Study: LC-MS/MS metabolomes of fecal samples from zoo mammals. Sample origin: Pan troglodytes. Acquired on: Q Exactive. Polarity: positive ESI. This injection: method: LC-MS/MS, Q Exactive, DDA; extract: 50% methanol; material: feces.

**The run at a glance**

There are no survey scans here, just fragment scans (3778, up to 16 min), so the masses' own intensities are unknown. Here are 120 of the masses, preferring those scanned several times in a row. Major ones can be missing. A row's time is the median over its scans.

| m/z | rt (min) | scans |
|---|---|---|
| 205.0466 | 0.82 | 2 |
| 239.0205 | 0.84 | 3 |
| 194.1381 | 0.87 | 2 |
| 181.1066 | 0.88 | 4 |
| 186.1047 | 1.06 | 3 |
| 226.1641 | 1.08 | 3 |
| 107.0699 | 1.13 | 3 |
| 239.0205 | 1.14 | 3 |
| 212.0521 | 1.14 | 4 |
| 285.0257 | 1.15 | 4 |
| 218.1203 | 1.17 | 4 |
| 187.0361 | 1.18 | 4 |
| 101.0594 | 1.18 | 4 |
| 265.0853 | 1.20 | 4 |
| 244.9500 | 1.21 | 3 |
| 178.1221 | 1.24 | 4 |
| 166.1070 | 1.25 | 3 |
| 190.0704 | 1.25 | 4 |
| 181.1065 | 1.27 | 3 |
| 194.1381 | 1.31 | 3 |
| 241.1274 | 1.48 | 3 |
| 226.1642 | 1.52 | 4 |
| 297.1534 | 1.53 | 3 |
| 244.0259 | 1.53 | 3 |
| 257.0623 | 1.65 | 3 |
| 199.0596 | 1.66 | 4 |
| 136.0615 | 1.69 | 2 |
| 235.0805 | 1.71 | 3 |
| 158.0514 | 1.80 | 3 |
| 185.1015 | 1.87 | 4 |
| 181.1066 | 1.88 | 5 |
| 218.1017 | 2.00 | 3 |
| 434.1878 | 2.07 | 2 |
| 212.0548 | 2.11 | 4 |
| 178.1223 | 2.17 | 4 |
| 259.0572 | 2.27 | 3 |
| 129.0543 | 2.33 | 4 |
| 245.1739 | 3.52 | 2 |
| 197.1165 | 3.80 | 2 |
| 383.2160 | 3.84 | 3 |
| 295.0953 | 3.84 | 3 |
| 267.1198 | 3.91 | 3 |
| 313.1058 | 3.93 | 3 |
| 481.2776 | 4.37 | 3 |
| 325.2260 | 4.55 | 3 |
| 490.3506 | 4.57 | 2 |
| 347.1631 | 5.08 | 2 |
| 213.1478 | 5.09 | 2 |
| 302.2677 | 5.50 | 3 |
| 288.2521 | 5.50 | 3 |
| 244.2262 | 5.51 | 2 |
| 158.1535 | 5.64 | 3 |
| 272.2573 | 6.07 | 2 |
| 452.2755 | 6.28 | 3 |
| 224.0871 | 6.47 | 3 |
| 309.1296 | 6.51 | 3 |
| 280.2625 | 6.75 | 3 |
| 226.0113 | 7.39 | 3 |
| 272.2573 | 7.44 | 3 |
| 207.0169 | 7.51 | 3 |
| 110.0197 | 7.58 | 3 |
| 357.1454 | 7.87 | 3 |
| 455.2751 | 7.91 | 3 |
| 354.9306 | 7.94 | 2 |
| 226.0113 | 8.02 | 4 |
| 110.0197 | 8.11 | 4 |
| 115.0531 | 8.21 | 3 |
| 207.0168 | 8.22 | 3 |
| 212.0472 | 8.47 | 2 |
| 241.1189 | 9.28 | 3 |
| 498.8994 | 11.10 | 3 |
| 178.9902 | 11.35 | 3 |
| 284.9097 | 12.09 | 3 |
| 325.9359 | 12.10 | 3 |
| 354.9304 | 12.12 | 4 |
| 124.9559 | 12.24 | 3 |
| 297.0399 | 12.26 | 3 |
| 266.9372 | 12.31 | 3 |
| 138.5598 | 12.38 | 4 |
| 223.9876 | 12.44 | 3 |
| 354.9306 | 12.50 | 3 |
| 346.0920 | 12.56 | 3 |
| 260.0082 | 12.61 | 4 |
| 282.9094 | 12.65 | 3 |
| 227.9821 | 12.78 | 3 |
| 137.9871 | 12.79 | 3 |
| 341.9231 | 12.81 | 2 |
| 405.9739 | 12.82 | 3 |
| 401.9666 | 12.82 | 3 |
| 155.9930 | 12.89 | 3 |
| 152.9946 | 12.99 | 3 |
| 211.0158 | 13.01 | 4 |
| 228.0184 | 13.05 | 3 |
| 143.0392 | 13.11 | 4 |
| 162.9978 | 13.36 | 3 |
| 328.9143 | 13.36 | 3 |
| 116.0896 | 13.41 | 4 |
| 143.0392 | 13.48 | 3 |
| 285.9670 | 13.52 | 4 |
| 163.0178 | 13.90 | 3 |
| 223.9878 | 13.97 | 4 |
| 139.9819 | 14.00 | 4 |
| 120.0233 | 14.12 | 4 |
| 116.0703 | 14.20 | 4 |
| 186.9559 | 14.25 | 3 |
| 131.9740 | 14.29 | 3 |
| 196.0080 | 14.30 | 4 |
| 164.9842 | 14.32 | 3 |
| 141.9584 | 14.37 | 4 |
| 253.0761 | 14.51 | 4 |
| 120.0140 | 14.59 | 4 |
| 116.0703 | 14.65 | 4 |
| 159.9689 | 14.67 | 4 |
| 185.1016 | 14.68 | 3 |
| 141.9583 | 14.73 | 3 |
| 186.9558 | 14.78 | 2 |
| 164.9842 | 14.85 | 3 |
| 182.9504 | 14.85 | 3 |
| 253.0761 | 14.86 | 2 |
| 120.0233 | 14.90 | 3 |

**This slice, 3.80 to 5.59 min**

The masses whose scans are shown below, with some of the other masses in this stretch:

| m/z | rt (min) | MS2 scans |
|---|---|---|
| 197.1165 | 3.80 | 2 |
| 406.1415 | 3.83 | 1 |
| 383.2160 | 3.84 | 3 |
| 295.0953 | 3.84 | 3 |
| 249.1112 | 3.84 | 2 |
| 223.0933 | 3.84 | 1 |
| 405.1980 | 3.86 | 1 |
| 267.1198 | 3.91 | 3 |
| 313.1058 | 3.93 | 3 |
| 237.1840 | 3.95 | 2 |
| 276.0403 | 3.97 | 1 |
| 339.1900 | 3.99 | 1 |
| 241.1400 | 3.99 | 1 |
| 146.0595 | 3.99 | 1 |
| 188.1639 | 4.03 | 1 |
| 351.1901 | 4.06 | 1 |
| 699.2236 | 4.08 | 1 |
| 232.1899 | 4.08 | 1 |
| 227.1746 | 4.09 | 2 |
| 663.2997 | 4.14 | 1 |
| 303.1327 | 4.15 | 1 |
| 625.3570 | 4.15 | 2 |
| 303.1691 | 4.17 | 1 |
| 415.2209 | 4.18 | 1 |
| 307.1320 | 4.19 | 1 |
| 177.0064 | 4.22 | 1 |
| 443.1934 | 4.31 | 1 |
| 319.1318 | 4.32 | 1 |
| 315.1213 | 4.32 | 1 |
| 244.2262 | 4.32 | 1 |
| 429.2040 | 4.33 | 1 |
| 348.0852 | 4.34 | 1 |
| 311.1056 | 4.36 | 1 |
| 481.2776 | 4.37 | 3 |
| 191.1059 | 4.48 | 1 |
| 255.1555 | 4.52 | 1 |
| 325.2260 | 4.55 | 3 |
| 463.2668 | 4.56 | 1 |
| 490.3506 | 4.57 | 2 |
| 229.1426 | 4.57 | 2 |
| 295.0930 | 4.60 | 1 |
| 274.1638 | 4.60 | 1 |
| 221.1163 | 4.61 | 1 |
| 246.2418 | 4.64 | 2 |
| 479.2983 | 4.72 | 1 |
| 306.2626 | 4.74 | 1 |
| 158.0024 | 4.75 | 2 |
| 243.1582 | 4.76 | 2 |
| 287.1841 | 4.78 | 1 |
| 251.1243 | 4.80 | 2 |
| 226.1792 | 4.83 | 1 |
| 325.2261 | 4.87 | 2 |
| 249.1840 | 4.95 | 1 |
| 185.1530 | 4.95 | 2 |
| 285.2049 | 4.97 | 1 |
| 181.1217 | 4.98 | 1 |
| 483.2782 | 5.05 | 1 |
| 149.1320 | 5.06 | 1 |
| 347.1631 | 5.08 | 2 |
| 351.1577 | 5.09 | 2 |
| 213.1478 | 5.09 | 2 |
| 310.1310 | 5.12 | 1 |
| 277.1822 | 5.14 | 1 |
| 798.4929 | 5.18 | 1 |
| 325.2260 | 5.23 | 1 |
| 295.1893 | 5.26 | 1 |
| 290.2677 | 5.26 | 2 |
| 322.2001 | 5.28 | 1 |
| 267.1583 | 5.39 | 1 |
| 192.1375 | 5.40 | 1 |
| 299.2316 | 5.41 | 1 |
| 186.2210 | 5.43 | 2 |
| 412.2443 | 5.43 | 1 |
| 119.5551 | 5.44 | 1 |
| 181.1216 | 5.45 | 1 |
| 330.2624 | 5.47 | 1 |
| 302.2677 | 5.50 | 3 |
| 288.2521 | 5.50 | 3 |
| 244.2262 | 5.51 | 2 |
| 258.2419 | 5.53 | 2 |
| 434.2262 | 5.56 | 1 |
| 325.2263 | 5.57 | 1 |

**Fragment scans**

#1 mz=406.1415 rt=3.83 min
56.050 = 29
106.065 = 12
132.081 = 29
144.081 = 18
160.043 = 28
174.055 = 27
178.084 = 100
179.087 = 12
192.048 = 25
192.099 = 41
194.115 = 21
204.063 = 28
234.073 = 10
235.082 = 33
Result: Ion C19H24N3O5S+, likely [M+H]+ of C19H23N3O5S; structure open. Confidence 0.82.
Peak formulas, by exact mass: 56.050 C3H6N+ | 106.065 C7H8N+ | 132.081 C9H10N+ | 144.081 C10H10N+ | 160.043 C6H10NO2S+ | 174.055 C10H8NO2+ | 192.048 C10H10NOS+

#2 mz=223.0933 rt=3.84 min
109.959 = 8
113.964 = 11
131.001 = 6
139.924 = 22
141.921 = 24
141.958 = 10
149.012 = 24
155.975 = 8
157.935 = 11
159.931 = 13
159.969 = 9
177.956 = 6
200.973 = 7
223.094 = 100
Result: Likely inorganic or metal-containing ion. This scan alone may not settle the call. Confidence 0.78.

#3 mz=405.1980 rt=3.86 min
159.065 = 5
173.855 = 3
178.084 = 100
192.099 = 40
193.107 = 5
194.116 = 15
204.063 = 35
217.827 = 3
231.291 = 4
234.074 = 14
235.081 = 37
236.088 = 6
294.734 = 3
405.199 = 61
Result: Ion C19H30N2NaO6+, likely [M+Na]+ of C19H30N2O6; structure open. Another ion of the same compound would help confirm this. Confidence 0.71.
Peak formulas, by exact mass: 159.065 C7H11O4+ | 178.084 C8H13NNaO2+ | 192.099 C9H15NNaO2+ | 193.107 C8H17O5+ | 194.116 C9H17NNaO2+ | 204.063 C9H11NNaO3+ | 234.074 C10H13NNaO4+ | 235.081 C10H14NNaO4+• | 405.199 C19H30N2NaO6+ (precursor)

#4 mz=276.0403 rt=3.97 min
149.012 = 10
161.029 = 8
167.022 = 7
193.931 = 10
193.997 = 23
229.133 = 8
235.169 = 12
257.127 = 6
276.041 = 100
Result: The ion is C10H11N3NaO3S+. Another ion of the same compound would help confirm this.

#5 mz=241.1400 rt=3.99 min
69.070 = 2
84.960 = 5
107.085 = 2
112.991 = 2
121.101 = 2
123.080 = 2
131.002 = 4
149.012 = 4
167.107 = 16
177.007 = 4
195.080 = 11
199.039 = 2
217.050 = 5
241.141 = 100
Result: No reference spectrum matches. Formula: undetermined. Low-mass fragments fit 69.070 C5H9+.

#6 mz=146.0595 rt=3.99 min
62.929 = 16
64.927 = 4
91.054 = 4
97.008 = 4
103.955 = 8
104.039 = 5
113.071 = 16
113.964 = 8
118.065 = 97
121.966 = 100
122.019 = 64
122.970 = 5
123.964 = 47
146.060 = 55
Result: The ion is C9H8NO+. This scan alone may not settle the call. Much of the strong signal is not assigned to this ion.

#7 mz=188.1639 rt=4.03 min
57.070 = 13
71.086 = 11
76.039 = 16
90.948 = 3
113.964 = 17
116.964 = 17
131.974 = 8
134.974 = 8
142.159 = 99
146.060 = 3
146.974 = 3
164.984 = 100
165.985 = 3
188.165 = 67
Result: Ion C10H22NO2+, likely [M+H]+ of C10H21NO2; structure open. Confidence 0.98. Likely class: Carboxylic acids and derivatives.
Peak formulas, by exact mass: 57.070 C4H9+ | 71.086 C5H11+ | 76.039 C2H6NO2+ | 142.159 C9H20N+ | 188.165 C10H22NO2+ (precursor)
Candidates for C10H21NO2 [M+H]+, with the chance of each: 2-(octylamino)acetic acid, CCCCCCCCNCC(=O)O: 0.24 | other: 0.76

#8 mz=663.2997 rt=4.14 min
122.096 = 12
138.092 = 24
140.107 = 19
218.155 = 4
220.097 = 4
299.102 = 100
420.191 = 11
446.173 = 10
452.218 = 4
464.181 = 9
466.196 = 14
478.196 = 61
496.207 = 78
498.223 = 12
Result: Best ion formula, uncertain: C35H43N4O9+. This scan alone may not settle the call. Confidence 0.73.
Peak formulas, by exact mass: 122.096 C8H12N+ | 138.092 C8H12NO+ | 140.107 C8H14NO+ | 299.102 C16H15N2O4+ | 420.191 C24H26N3O4+ | 446.173 C27H26O6+• | 452.218 C25H30N3O5+ | 464.181 C25H26N3O6+ | 466.196 C25H28N3O6+ | 478.196 C26H28N3O6+ | 496.207 C26H30N3O7+ | 498.223 C26H32N3O7+

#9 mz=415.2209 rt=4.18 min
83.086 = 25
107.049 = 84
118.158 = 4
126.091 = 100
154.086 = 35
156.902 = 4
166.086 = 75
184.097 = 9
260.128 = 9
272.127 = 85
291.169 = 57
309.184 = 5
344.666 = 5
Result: Ion C23H31N2O5+, likely [M+H]+ of C23H30N2O5; structure open. Confidence 0.71.
Peak formulas, by exact mass: 83.086 C6H11+ | 107.049 C7H7O+ | 126.091 C7H12NO+ | 154.086 C8H12NO2+ | 166.086 C9H12NO2+ | 184.097 C9H14NO3+ | 260.128 C15H18NO3+ | 272.127 C16H18NO3+ | 291.169 C16H23N2O3+ | 309.184 C21H25O2+

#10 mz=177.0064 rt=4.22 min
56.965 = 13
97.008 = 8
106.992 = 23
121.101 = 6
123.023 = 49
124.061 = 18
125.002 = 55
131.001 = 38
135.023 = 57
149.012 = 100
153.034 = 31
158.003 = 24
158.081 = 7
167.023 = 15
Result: Probably not a sample metabolite as such: calcium adduct ion, CaC5H8NO2Na+. Confidence 0.93.

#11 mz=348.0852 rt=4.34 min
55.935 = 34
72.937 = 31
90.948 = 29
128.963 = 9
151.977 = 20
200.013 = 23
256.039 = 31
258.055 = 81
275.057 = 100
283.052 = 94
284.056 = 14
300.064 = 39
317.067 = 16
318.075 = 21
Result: Probably not a sample metabolite as such: iron adduct ion, FeC10H27NO6Cl+. Confidence 0.90.

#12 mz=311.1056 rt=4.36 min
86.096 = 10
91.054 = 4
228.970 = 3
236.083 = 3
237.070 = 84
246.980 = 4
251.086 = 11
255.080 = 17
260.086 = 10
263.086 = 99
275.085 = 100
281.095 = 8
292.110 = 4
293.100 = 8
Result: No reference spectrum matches. Formula candidates: C22H15O2+, score 0.84; C14H19N2O4S+, score 0.13. Assuming C22H15O2+: fragments: 281.095 C21H13O+, 263.086 C21H11+, 255.080 C19H11O+, 251.086 C20H11+. Precursor loses 2 H2O to 275.085, C2H4O2 to 251.086.

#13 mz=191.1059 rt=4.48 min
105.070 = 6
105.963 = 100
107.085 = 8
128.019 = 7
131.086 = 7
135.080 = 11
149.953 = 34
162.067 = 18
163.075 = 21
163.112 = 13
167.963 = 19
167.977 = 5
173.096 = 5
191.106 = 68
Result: Best ion formula, uncertain: C12H15O2+. Much of the strong signal is not assigned to this ion.

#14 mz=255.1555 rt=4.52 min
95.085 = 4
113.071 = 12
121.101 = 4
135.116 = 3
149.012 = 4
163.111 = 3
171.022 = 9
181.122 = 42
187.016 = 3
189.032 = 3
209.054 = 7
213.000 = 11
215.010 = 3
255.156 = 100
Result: Ion C12H24NaO4+, likely [M+Na]+ of C12H24O4; structure open. Another ion of the same compound would help confirm this. Confidence 0.82.
Peak formulas, by exact mass: 95.085 C7H11+ | 121.101 C9H13+ | 135.116 C10H15+ | 163.111 C11H15O+ | 181.122 C11H17O2+ | 255.156 C12H24NaO4+ (precursor)

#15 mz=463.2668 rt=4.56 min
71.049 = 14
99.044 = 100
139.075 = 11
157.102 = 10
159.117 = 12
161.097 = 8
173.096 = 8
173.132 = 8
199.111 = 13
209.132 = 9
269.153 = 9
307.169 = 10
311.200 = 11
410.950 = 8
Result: Best ion formula, uncertain: C26H39O7+. Confidence 0.70.
Peak formulas, by exact mass: 71.049 C4H7O+ | 99.044 C5H7O2+ | 139.075 C8H11O2+ | 157.102 C12H13+ | 159.117 C12H15+ | 161.097 C11H13O+ | 173.096 C12H13O+ | 173.132 C13H17+ | 199.111 C14H15O+ | 209.132 C16H17+ | 269.153 C18H21O2+ | 311.200 C21H27O2+

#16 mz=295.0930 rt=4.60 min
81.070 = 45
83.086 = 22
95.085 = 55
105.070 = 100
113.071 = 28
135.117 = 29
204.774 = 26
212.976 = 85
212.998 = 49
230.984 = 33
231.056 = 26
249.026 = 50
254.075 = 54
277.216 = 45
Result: The ion is C13H20KO5+. Another ion of the same compound would help confirm this.

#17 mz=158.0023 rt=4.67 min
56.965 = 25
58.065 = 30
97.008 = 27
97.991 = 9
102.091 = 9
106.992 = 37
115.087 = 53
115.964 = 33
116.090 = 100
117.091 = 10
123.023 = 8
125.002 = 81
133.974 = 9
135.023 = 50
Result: Probably not a sample metabolite as such: calcium adduct ion, CaC6H4N3+. Confidence 0.63.

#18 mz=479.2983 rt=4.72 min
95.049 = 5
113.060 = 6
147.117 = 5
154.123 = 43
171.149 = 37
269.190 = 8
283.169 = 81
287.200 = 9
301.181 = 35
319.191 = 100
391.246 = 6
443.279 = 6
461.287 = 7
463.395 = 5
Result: Ion C27H43O7+, likely [M+H]+ of C27H42O7; structure open. Much of the strong signal is not assigned to this ion.

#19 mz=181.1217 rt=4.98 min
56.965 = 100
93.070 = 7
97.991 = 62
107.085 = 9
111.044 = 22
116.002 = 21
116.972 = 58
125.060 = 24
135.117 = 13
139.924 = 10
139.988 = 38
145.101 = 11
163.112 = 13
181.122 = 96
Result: The ion is C11H17O2+. Much of the strong signal is not assigned to this ion.

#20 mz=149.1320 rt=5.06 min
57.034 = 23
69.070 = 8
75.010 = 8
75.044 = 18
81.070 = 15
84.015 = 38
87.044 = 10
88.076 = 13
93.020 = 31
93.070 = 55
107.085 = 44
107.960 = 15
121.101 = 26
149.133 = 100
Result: The ion is C11H17+. May be an in-source fragment.

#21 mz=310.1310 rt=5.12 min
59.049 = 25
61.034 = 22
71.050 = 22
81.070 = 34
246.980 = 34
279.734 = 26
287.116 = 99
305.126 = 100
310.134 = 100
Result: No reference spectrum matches. Formula: undetermined. Low-mass fragments fit 81.070 C6H9+, 59.049 C3H7O+.

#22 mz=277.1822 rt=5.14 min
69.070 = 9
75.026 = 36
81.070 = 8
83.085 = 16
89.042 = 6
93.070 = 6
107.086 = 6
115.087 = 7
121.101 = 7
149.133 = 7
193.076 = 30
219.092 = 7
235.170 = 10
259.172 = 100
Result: Best ion formula, uncertain: C14H29O3S+. Confidence 0.87.
Peak formulas, by exact mass: 69.070 C5H9+ | 75.026 C3H7S+ | 81.070 C6H9+ | 83.085 C6H11+ | 89.042 C4H9S+ | 93.070 C7H9+ | 107.086 C8H11+ | 121.101 C9H13+ | 149.133 C11H17+ | 259.172 C14H27O2S+

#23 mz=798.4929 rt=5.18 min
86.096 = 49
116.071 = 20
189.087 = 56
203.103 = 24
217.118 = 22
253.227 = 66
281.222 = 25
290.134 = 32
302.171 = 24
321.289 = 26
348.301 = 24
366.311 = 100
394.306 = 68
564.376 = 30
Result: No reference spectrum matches. Formula: undetermined. Low-mass fragments fit 116.071 C5H10NO2+, 86.096 C5H12N+. Often a marker: 86.096 (leucine or isoleucine immonium); isomers are possible.

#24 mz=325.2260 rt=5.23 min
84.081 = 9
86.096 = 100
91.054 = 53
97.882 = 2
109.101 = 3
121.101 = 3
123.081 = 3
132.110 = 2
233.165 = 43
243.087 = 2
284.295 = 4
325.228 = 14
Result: The ion is C21H29N2O+. Confidence 1.00.
Peak formulas, by exact mass: 84.081 C5H10N+ | 86.096 C5H12N+ | 91.054 C7H7+ | 233.165 C14H21N2O+ | 325.228 C21H29N2O+ (precursor)

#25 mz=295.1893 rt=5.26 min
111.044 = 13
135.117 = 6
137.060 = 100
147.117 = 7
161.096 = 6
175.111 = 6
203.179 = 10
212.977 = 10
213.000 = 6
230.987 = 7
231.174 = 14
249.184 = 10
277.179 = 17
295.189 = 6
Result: The ion is C17H27O4+. Confidence 0.99.
Peak formulas, by exact mass: 111.044 C6H7O2+ | 135.117 C10H15+ | 137.060 C8H9O2+ | 147.117 C11H15+ | 161.096 C11H13O+ | 175.111 C12H15O+ | 203.179 C15H23+ | 231.174 C16H23O+ | 249.184 C16H25O2+ | 277.179 C17H25O3+ | 295.189 C17H27O4+ (precursor)

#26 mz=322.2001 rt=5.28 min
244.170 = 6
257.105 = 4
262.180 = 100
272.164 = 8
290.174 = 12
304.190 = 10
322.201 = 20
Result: Ion C18H28NO4+, likely [M+H]+ of C18H27NO4; structure open. Confidence 0.91.
Peak formulas, by exact mass: 244.170 C16H22NO+ | 262.180 C16H24NO2+ | 272.164 C17H22NO2+ | 290.174 C17H24NO3+ | 304.190 C18H26NO3+ | 322.201 C18H28NO4+ (precursor)

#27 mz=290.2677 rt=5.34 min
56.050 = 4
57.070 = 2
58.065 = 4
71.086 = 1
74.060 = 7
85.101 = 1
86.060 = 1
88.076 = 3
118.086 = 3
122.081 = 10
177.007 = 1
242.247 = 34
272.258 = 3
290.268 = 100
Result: Ion C16H36NO3+, likely [M+H]+ of C16H35NO3; structure open. Confidence 0.90.
Peak formulas, by exact mass: 56.050 C3H6N+ | 57.070 C4H9+ | 58.065 C3H8N+ | 71.086 C5H11+ | 74.060 C3H8NO+ | 86.060 C4H8NO+ | 88.076 C4H10NO+ | 118.086 C5H12NO2+ | 122.081 C4H12NO3+ | 242.247 C15H32NO+ | 272.258 C16H34NO2+ | 290.268 C16H36NO3+ (precursor)
Candidates for C16H35NO3 [M+H]+, with the chance of each: N,N-bis(2-hydroxyethyl)dodecan-1-amine oxide, CCCCCCCCCCCC[N+]([O-])(CCO)CCO: 0.49 | other: 0.51

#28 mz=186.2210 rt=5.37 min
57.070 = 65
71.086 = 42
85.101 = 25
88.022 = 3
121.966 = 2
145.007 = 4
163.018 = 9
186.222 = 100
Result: The ion is C12H28N+. Confidence 1.00. Likely class: Organonitrogen compounds.
Peak formulas, by exact mass: 57.070 C4H9+ | 71.086 C5H11+ | 85.101 C6H13+ | 186.222 C12H28N+ (precursor)

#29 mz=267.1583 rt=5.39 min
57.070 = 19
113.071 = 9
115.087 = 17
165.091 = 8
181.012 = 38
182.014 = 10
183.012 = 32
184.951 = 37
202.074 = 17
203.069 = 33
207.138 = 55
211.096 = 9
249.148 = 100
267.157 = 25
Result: The ion is C15H23O4+.

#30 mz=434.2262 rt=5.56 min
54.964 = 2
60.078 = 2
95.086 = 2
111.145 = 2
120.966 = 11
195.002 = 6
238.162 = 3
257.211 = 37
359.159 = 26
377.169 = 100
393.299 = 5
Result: Tentatively the lipid LPE 13:0 (C18H38NO7P, [M+Na]+). Another ion of the same compound would help confirm this. Confidence 0.60.
Peak formulas, by exact mass: 195.002 C3H9NaO6P+ | 257.211 C15H29O3+ | 359.159 C15H29NaO6P+ | 377.169 C15H31NaO7P+

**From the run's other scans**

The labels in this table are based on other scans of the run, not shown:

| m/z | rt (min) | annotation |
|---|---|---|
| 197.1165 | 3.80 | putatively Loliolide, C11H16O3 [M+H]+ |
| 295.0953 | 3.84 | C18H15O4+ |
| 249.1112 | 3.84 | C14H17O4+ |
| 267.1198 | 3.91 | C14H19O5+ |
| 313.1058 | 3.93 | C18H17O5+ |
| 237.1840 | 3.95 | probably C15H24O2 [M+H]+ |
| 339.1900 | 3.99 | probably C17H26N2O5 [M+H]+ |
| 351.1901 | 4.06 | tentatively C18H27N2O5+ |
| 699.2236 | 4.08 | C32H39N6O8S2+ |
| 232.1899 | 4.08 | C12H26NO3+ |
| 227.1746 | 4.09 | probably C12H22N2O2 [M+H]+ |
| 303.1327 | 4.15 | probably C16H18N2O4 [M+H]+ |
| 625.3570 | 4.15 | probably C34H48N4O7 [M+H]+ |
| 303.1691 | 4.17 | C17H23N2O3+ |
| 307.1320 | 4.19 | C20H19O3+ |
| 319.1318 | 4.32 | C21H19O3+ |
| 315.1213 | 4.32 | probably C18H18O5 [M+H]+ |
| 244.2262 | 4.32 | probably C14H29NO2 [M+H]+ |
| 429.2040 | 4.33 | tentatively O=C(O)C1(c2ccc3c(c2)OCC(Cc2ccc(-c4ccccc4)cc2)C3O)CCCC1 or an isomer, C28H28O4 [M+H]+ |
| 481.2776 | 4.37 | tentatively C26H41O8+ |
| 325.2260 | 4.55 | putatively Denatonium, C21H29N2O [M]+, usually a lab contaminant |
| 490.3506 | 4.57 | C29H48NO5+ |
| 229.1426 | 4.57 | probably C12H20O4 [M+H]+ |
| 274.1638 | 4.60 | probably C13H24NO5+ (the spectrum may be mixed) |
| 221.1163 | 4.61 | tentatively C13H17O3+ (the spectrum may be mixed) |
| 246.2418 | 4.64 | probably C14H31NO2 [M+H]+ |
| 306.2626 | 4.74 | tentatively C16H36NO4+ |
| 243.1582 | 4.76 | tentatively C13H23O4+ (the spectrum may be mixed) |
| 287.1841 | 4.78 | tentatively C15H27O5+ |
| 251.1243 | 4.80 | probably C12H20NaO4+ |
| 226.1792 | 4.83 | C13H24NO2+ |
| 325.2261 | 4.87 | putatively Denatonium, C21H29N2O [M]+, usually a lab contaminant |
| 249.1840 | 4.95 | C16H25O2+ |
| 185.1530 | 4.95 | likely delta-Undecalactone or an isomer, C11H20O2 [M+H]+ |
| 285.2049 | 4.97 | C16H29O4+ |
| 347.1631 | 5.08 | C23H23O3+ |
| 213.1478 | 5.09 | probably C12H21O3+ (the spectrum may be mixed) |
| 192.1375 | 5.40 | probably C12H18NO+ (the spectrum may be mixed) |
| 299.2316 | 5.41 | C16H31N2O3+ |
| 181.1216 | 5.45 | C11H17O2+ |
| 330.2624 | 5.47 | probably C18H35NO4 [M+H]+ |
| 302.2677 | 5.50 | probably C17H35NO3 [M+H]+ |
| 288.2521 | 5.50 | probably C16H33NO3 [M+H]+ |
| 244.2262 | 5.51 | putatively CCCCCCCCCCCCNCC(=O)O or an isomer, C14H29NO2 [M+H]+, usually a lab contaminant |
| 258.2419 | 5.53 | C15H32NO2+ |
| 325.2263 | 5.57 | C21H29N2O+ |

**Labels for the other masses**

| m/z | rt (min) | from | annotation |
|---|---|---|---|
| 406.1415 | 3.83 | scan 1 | probably C19H23N3O5S [M+H]+ |
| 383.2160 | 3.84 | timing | probably [M+H]+ of the molecule that gives 405.1980 (C19H30N2O6) |
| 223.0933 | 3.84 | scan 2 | probably an inorganic or metal-containing ion |
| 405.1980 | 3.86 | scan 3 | probably C19H30N2O6 [M+Na]+ |
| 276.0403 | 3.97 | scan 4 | probably C10H11N3NaO3S+ |
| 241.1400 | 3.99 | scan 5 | not assigned |
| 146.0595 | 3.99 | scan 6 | probably C9H8NO+ (the spectrum may be mixed) |
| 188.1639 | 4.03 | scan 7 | probably C10H21NO2 [M+H]+ |
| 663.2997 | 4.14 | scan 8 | tentatively C35H43N4O9+ |
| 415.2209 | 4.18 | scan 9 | probably C23H30N2O5 [M+H]+ |
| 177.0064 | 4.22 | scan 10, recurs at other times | probably a calcium adduct ion (perhaps background, or a peak's tail) |
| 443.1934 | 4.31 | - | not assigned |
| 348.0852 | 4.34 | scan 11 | probably an iron adduct ion |
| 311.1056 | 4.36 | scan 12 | not assigned |
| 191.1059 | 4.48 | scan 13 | tentatively C12H15O2+ (the spectrum may be mixed) |
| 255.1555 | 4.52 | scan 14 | probably C12H24O4 [M+Na]+ |
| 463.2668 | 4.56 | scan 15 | tentatively C26H39O7+ |
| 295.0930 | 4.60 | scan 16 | probably C13H20KO5+ |
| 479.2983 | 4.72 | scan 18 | probably C27H42O7 [M+H]+ (the spectrum may be mixed) |
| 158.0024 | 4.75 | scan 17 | probably a calcium adduct ion |
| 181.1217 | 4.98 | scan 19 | probably C11H17O2+ (the spectrum may be mixed) |
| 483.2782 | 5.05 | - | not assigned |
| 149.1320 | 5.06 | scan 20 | probably C11H17+ |
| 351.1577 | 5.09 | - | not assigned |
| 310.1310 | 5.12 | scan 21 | not assigned |
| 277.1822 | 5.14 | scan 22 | tentatively C14H29O3S+ |
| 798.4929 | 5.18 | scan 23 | not assigned |
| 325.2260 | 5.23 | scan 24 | C21H29N2O+ |
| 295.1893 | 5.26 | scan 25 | C17H27O4+ |
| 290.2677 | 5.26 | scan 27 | probably C16H35NO3 [M+H]+ |
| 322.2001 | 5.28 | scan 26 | probably C18H27NO4 [M+H]+ |
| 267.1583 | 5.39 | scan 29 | probably C15H23O4+ |
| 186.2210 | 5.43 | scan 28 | C12H28N+ |
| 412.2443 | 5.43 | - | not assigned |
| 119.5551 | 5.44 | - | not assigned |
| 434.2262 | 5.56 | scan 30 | tentatively LPE 13:0, C18H38NO7P [M+Na]+ |

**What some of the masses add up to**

- At 3.86 min, 2 masses probably come from one molecule, C19H30N2O6: 405.1980 [M+Na]+ and 383.2160 [M+H]+.